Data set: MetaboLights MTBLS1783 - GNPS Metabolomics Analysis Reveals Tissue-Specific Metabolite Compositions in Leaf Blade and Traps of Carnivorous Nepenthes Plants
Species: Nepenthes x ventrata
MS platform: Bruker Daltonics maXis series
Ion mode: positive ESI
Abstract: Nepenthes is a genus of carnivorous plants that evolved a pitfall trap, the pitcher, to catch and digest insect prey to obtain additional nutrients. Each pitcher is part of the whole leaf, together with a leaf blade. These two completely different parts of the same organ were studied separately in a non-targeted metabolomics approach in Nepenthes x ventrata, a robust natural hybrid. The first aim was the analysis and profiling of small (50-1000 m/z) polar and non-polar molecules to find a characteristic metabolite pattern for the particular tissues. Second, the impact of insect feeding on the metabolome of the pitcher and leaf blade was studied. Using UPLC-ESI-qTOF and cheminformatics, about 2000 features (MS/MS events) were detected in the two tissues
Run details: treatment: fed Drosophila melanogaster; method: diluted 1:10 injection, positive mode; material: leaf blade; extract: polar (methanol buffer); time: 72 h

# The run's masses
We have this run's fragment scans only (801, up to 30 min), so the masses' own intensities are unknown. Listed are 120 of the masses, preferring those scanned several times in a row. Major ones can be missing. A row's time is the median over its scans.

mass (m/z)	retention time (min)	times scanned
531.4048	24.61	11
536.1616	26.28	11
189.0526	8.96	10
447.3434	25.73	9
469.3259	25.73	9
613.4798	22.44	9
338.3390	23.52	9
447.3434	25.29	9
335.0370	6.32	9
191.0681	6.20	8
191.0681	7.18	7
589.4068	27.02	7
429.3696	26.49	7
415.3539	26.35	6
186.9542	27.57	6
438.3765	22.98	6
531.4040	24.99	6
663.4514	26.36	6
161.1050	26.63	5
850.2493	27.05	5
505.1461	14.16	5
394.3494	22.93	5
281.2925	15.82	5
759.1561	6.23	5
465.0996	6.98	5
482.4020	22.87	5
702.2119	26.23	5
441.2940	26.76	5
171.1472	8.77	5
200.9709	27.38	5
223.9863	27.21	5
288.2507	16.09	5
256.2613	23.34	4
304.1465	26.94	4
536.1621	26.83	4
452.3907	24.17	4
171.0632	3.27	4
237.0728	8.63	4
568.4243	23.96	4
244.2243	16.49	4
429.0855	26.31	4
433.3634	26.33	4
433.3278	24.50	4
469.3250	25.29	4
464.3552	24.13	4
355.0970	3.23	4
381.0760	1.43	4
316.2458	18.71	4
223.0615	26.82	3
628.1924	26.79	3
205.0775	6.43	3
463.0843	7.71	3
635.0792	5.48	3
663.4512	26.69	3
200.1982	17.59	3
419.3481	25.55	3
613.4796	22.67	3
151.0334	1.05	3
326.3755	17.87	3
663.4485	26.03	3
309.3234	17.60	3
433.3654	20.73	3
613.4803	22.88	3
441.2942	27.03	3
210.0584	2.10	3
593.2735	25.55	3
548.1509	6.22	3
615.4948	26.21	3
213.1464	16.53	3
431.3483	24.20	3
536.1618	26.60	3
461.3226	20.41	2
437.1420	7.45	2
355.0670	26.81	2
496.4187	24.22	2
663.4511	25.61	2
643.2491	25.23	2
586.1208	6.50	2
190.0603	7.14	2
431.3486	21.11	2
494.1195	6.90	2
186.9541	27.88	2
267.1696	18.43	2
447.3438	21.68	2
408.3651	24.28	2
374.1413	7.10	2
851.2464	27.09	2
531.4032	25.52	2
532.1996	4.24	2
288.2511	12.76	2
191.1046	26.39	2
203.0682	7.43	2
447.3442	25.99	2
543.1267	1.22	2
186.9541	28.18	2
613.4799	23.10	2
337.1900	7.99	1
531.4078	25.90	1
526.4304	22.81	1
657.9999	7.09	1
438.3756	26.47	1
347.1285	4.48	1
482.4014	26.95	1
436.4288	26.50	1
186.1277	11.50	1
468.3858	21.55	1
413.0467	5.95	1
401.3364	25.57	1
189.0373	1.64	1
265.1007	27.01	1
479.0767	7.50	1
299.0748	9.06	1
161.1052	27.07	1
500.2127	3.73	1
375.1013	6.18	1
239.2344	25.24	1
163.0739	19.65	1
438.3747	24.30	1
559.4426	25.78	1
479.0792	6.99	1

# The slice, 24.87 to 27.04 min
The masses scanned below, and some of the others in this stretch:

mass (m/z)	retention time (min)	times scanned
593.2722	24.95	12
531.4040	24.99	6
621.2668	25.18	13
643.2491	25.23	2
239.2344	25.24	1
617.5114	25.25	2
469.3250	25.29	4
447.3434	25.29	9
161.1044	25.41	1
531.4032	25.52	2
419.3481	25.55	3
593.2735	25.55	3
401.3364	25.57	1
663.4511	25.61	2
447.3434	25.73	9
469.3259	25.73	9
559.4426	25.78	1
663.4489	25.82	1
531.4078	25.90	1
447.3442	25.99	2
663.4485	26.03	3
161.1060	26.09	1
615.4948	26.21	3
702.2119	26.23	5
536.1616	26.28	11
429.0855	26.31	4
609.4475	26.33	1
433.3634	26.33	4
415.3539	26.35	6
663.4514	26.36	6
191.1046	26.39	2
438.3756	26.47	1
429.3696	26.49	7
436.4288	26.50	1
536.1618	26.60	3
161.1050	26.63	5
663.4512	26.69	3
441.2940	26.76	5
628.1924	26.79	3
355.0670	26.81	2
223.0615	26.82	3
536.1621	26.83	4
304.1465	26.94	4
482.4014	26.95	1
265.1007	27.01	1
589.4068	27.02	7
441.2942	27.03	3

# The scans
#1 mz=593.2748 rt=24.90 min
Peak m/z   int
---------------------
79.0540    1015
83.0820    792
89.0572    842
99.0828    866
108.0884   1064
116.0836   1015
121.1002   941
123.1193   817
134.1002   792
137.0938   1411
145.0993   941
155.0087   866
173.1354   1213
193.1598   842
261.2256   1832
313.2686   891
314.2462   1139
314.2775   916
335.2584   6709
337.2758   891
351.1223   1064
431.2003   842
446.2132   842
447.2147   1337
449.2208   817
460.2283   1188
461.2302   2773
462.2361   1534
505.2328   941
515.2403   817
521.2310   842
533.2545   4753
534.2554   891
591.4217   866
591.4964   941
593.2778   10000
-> Mass differences fit C2H4O2 to 533.2545. Tentative composition C35H37N4O5+. A better scan would help confirm this.

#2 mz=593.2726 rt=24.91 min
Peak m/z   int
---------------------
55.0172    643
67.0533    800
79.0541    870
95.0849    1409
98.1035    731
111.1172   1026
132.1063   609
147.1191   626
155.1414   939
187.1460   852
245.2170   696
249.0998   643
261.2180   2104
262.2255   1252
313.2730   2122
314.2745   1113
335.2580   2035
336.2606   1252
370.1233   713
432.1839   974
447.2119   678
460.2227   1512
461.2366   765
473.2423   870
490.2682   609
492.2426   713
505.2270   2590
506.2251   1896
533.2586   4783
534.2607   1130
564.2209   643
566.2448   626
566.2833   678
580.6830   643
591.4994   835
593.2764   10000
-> Tentative composition C35H37N4O5+. A better scan would help confirm this.

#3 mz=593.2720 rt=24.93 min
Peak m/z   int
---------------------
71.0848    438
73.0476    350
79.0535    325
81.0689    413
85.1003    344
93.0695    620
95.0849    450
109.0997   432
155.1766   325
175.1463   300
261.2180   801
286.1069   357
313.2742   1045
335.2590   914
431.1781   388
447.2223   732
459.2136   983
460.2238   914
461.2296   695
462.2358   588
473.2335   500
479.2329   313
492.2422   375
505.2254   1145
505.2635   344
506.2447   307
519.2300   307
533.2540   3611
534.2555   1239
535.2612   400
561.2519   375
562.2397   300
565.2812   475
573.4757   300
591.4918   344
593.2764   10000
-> Mass differences fit CO to 565.2812, C2H4O2 to 533.2540, C5H8O4 to 461.2296. Tentative composition C35H37N4O5+. A better scan would help confirm this.

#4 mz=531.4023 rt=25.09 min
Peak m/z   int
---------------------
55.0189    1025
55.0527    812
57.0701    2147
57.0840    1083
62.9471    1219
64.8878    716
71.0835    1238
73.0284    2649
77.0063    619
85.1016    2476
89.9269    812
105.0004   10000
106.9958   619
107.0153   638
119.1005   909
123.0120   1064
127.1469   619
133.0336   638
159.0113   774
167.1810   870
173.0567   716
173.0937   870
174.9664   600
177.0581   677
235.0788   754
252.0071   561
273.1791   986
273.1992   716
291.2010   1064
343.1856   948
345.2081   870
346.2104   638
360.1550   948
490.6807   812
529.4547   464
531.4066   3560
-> Likely formula C30H58O5S ([M+H]+, ion C30H59O5S+). Likely class: Carboxylic acids and derivatives. A better scan would help confirm this.
Candidates for C30H58O5S [M+H]+, with the chance of each:
- 0.27 Didodecyl 3,3'-sulphinylbispropionate, CCCCCCCCCCCCOC(=O)CC[S+]([O-])CCC(=O)OCCCCCCCCCCCC
- 0.09 CCCCCCCCCCCCOC(=O)CCSCCC(=O)OCCCCCCC(O)CCCCC
- 0.05 CCCCCCCCCCCCOC(=O)CCSCCC(=O)OCCCCCCCCCCCCO (in silico)
- 0.05 CCCCCCCCCCCCOC(=O)CCSCC(O)C(=O)OCCCCCCCCCCCC
- 0.54 other

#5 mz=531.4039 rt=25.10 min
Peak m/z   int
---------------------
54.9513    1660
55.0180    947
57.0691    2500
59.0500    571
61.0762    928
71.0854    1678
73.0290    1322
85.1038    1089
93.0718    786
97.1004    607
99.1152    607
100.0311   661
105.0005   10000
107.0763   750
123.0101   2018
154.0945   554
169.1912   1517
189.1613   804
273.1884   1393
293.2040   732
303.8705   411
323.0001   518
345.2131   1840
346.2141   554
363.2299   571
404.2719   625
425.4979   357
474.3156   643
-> Fragments: 105.0005 C3H5O2S+, 57.0691 C4H9+. Likely formula C30H58O5S ([M+H]+, ion C30H59O5S+).
Candidates for C30H58O5S [M+H]+, with the chance of each:
- 0.22 Didodecyl 3,3'-sulphinylbispropionate, CCCCCCCCCCCCOC(=O)CC[S+]([O-])CCC(=O)OCCCCCCCCCCCC
- 0.08 CCCCCCCCCCCCOC(=O)CCSCCC(=O)OCCCCCCC(O)CCCCC
- 0.70 other

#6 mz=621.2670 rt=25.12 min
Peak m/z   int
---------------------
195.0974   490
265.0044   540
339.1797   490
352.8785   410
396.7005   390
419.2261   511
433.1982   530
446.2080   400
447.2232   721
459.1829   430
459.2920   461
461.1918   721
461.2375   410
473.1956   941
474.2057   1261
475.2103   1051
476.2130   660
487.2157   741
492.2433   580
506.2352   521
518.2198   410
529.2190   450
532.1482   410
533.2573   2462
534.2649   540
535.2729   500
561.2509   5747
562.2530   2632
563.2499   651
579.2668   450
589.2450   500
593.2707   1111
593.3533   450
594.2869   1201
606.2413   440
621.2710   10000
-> Mass differences fit CO to 593.2707, C6H10O4 to 475.2103. Tentative composition C33H42NaO10+. A better scan would help confirm this.

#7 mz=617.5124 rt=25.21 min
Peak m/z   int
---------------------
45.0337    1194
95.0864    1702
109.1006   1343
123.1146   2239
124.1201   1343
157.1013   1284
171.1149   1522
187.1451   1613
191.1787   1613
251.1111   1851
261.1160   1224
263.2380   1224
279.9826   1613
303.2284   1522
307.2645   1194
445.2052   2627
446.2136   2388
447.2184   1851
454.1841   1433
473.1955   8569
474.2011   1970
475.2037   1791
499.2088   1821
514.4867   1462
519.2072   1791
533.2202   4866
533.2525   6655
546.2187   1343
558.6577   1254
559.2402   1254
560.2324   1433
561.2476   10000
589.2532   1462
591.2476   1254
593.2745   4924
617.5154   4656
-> Fragments: 191.1787 C14H23+, 95.0864 C7H11+. Tentative composition C39H69O5+. Much of the strong signal is not assigned to this ion.

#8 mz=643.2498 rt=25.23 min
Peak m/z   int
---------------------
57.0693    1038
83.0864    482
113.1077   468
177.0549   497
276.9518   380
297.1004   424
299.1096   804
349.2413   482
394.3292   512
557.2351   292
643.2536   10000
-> Likely formula C36H36N4O6 ([M+Na]+, ion C36H36N4NaO6+). Likely class: Tetrapyrroles and derivatives. This ion alone may not settle the call.

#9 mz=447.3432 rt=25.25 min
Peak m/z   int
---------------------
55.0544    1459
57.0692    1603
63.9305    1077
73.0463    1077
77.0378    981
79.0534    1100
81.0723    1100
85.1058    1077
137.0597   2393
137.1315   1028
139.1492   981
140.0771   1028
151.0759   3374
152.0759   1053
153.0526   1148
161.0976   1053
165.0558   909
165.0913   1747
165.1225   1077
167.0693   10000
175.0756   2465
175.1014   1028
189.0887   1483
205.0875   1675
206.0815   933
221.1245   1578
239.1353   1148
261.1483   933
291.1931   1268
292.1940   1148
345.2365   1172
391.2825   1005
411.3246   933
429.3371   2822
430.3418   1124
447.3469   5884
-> Mass differences fit C4H8 to 391.2825. Tentative composition C28H47O4+. A better scan would help confirm this.

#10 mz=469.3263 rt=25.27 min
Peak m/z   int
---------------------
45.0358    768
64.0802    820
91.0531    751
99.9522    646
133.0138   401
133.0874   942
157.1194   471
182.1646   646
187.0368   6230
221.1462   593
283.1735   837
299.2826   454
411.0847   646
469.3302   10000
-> Tentative composition C30H45O4+. A better scan would help confirm this.

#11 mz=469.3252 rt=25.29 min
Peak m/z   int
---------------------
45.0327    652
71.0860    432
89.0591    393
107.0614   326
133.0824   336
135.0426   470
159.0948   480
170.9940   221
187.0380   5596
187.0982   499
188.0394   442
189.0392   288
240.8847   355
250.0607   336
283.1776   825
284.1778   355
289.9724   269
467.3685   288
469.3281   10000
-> Tentative composition C30H45O4+. A better scan would help confirm this.
Candidates for C30H44O4 [M+H]+, with the chance of each:
- 0.20 CCCCCCCCC=CCCCCCCCCOc1cc(C(=O)OC)c(O)c2ccccc12
- 0.80 other

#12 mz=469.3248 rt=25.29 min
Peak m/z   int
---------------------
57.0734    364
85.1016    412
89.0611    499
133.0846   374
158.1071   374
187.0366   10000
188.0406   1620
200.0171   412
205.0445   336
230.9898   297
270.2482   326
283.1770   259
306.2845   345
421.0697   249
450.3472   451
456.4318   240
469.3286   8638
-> Tentative composition C28H46NaO4+. This ion alone may not settle the call.

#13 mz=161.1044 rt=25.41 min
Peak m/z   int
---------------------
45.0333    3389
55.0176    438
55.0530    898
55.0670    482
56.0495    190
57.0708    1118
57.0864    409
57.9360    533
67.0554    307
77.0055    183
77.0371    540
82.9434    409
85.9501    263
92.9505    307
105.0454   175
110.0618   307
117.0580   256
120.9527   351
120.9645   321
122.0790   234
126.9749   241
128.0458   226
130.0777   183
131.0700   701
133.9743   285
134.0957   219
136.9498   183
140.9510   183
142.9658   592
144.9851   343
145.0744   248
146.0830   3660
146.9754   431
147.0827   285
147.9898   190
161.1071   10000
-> Fragments with one fitting formula: 57.0708 C4H9+, 56.0495 C3H6N+, 55.0530 C4H7+. No formula scored well. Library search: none.

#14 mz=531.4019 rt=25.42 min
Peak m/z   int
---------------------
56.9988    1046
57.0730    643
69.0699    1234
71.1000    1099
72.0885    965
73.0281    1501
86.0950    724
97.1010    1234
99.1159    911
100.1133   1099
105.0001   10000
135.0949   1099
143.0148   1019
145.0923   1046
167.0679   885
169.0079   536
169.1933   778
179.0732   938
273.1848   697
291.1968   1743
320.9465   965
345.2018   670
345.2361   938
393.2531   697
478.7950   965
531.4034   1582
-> Likely formula C30H58O5S ([M+H]+, ion C30H59O5S+). A better scan would help confirm this.
Candidates for C30H58O5S [M+H]+, with the chance of each:
- 0.14 Didodecyl 3,3'-sulphinylbispropionate, CCCCCCCCCCCCOC(=O)CC[S+]([O-])CCC(=O)OCCCCCCCCCCCC
- 0.08 CCCCCCCCCCCCOC(=O)CCSCCC(=O)OCCCCCCC(O)CCCCC
- 0.78 other

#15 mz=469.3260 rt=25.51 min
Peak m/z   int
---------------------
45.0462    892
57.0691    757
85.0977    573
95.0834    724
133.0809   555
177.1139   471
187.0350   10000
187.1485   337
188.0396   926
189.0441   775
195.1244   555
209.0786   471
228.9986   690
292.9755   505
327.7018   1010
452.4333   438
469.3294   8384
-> Tentative composition C30H45O4+. A better scan would help confirm this. Much of the strong signal is not assigned to this ion.

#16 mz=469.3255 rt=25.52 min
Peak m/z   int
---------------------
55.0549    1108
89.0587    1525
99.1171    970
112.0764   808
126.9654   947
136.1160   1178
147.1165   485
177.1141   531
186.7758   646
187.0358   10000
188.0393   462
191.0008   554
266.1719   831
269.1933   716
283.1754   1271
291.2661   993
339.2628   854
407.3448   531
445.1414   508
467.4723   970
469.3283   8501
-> Tentative composition C30H45O4+. A better scan would help confirm this. Much of the strong signal is not assigned to this ion.

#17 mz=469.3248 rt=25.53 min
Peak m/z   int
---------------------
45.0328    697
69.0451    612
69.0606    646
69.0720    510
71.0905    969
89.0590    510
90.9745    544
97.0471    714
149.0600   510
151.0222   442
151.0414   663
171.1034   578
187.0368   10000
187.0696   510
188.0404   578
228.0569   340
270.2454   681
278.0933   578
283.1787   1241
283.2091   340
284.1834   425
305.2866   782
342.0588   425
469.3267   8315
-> Tentative composition C28H46NaO4+. This ion alone may not settle the call.

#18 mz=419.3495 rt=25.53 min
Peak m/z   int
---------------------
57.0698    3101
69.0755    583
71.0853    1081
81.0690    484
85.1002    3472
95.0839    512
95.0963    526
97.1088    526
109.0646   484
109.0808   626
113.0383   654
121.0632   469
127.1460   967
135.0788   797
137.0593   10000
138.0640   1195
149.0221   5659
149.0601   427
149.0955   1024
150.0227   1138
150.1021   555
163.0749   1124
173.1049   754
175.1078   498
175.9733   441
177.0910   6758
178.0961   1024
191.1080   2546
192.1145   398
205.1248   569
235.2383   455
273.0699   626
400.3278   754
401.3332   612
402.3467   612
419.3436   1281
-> Likely formula C27H46O3 ([M+H]+, ion C27H47O3+).
Candidates for C27H46O3 [M+H]+, with the chance of each:
- 0.10 Cc1cc(O)cc2c1OC(C)(CCCC(C)CCCC(C)CCCC(C)CO)CC2
- 0.90 other

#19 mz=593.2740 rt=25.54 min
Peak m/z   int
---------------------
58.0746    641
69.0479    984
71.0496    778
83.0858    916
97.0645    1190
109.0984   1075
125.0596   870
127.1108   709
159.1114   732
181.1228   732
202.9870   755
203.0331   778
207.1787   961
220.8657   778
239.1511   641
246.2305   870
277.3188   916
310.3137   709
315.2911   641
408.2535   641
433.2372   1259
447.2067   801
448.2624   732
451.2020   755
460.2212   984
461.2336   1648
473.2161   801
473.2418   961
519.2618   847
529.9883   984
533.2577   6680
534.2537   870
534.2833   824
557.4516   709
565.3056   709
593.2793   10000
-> Mass differences fit C5H8O4 to 461.2336. Tentative composition C35H37N4O5+. A better scan would help confirm this.

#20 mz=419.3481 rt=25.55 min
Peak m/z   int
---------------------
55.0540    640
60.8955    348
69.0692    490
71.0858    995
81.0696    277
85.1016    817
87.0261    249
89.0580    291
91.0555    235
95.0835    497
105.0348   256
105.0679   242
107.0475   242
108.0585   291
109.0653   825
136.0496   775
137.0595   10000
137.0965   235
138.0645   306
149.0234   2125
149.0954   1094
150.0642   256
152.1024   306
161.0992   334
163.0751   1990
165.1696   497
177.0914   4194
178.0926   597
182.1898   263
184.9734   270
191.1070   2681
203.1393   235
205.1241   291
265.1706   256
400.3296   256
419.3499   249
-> Likely formula C27H46O3 ([M+H]+, ion C27H47O3+). Likely class: Prenol lipids.
Candidates for C27H46O3 [M+H]+, with the chance of each:
- 0.10 Cc1cc(O)cc2c1OC(C)(CCCC(C)CCCC(C)CCCC(C)CO)CC2
- 0.90 other

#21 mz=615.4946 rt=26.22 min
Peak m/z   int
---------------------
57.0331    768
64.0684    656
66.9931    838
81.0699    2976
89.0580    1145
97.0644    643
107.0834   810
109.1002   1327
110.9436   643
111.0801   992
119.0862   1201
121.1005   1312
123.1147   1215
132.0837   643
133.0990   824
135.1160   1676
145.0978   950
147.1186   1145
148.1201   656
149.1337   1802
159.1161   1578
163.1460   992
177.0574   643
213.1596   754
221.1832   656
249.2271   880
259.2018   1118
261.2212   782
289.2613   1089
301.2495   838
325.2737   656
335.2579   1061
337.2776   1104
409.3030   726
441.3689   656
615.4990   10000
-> Likely formula C39H66O5 ([M+H]+, ion C39H67O5+).

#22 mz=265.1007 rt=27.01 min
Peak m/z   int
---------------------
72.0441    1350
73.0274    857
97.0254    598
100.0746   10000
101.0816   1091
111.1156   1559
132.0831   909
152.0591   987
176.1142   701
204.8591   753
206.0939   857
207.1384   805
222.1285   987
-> Fragments with one fitting formula: 111.1156 C8H15+, 73.0274 C3H5O2+, 72.0441 C3H6NO+. No formula scored well. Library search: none.

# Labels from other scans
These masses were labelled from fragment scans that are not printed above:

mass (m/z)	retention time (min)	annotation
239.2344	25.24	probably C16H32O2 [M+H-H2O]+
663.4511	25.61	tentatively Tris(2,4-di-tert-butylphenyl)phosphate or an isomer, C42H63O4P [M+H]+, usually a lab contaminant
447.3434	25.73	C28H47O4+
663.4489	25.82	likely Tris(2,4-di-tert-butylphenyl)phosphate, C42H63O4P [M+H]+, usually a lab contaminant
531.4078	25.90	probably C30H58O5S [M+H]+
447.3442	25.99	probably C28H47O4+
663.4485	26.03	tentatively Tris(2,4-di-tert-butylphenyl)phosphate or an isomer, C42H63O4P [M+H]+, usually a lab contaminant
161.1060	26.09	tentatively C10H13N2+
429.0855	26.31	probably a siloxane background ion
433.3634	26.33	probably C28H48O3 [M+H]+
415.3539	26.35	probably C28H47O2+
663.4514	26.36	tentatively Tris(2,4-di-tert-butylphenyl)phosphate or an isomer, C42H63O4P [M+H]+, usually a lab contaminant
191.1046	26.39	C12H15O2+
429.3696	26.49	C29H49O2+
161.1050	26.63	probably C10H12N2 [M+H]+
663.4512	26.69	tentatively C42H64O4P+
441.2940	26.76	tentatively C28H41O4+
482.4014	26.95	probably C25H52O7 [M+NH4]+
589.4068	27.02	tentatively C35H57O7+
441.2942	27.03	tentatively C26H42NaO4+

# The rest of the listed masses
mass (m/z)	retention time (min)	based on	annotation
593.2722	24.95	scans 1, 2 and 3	tentatively C35H37N4O5+
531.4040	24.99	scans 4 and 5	probably C30H58O5S [M+H]+
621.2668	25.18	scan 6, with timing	tentatively C33H42NaO10+, though it may just be [M+H]+ of the molecule that gives 643.2491 (C36H36N4O6)
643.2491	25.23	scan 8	probably C36H36N4O6 [M+Na]+
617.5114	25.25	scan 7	tentatively C39H69O5+ (the spectrum may be mixed)
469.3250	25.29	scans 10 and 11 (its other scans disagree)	tentatively C30H45O4+
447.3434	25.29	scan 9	tentatively C28H47O4+
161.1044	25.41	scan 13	unassigned
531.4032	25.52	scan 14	probably C30H58O5S [M+H]+
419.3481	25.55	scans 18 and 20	probably C27H46O3 [M+H]+
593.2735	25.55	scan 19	tentatively C35H37N4O5+
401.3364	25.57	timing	probably [M+H-H2O]+ of the molecule that gives 419.3481 (C27H46O3)
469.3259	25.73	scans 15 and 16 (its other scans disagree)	tentatively C30H45O4+ (the spectrum may be mixed)
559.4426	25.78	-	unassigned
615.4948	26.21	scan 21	probably C39H66O5 [M+H]+
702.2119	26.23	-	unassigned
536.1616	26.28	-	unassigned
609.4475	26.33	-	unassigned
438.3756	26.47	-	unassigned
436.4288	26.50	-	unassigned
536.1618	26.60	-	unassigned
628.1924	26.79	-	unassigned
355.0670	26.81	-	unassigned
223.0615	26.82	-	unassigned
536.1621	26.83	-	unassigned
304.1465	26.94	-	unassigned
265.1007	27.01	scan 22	unassigned

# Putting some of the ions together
- At 25.55 min, 2 masses probably come from one molecule, C27H46O3: 419.3481 [M+H]+ and 401.3364 [M+H-H2O]+.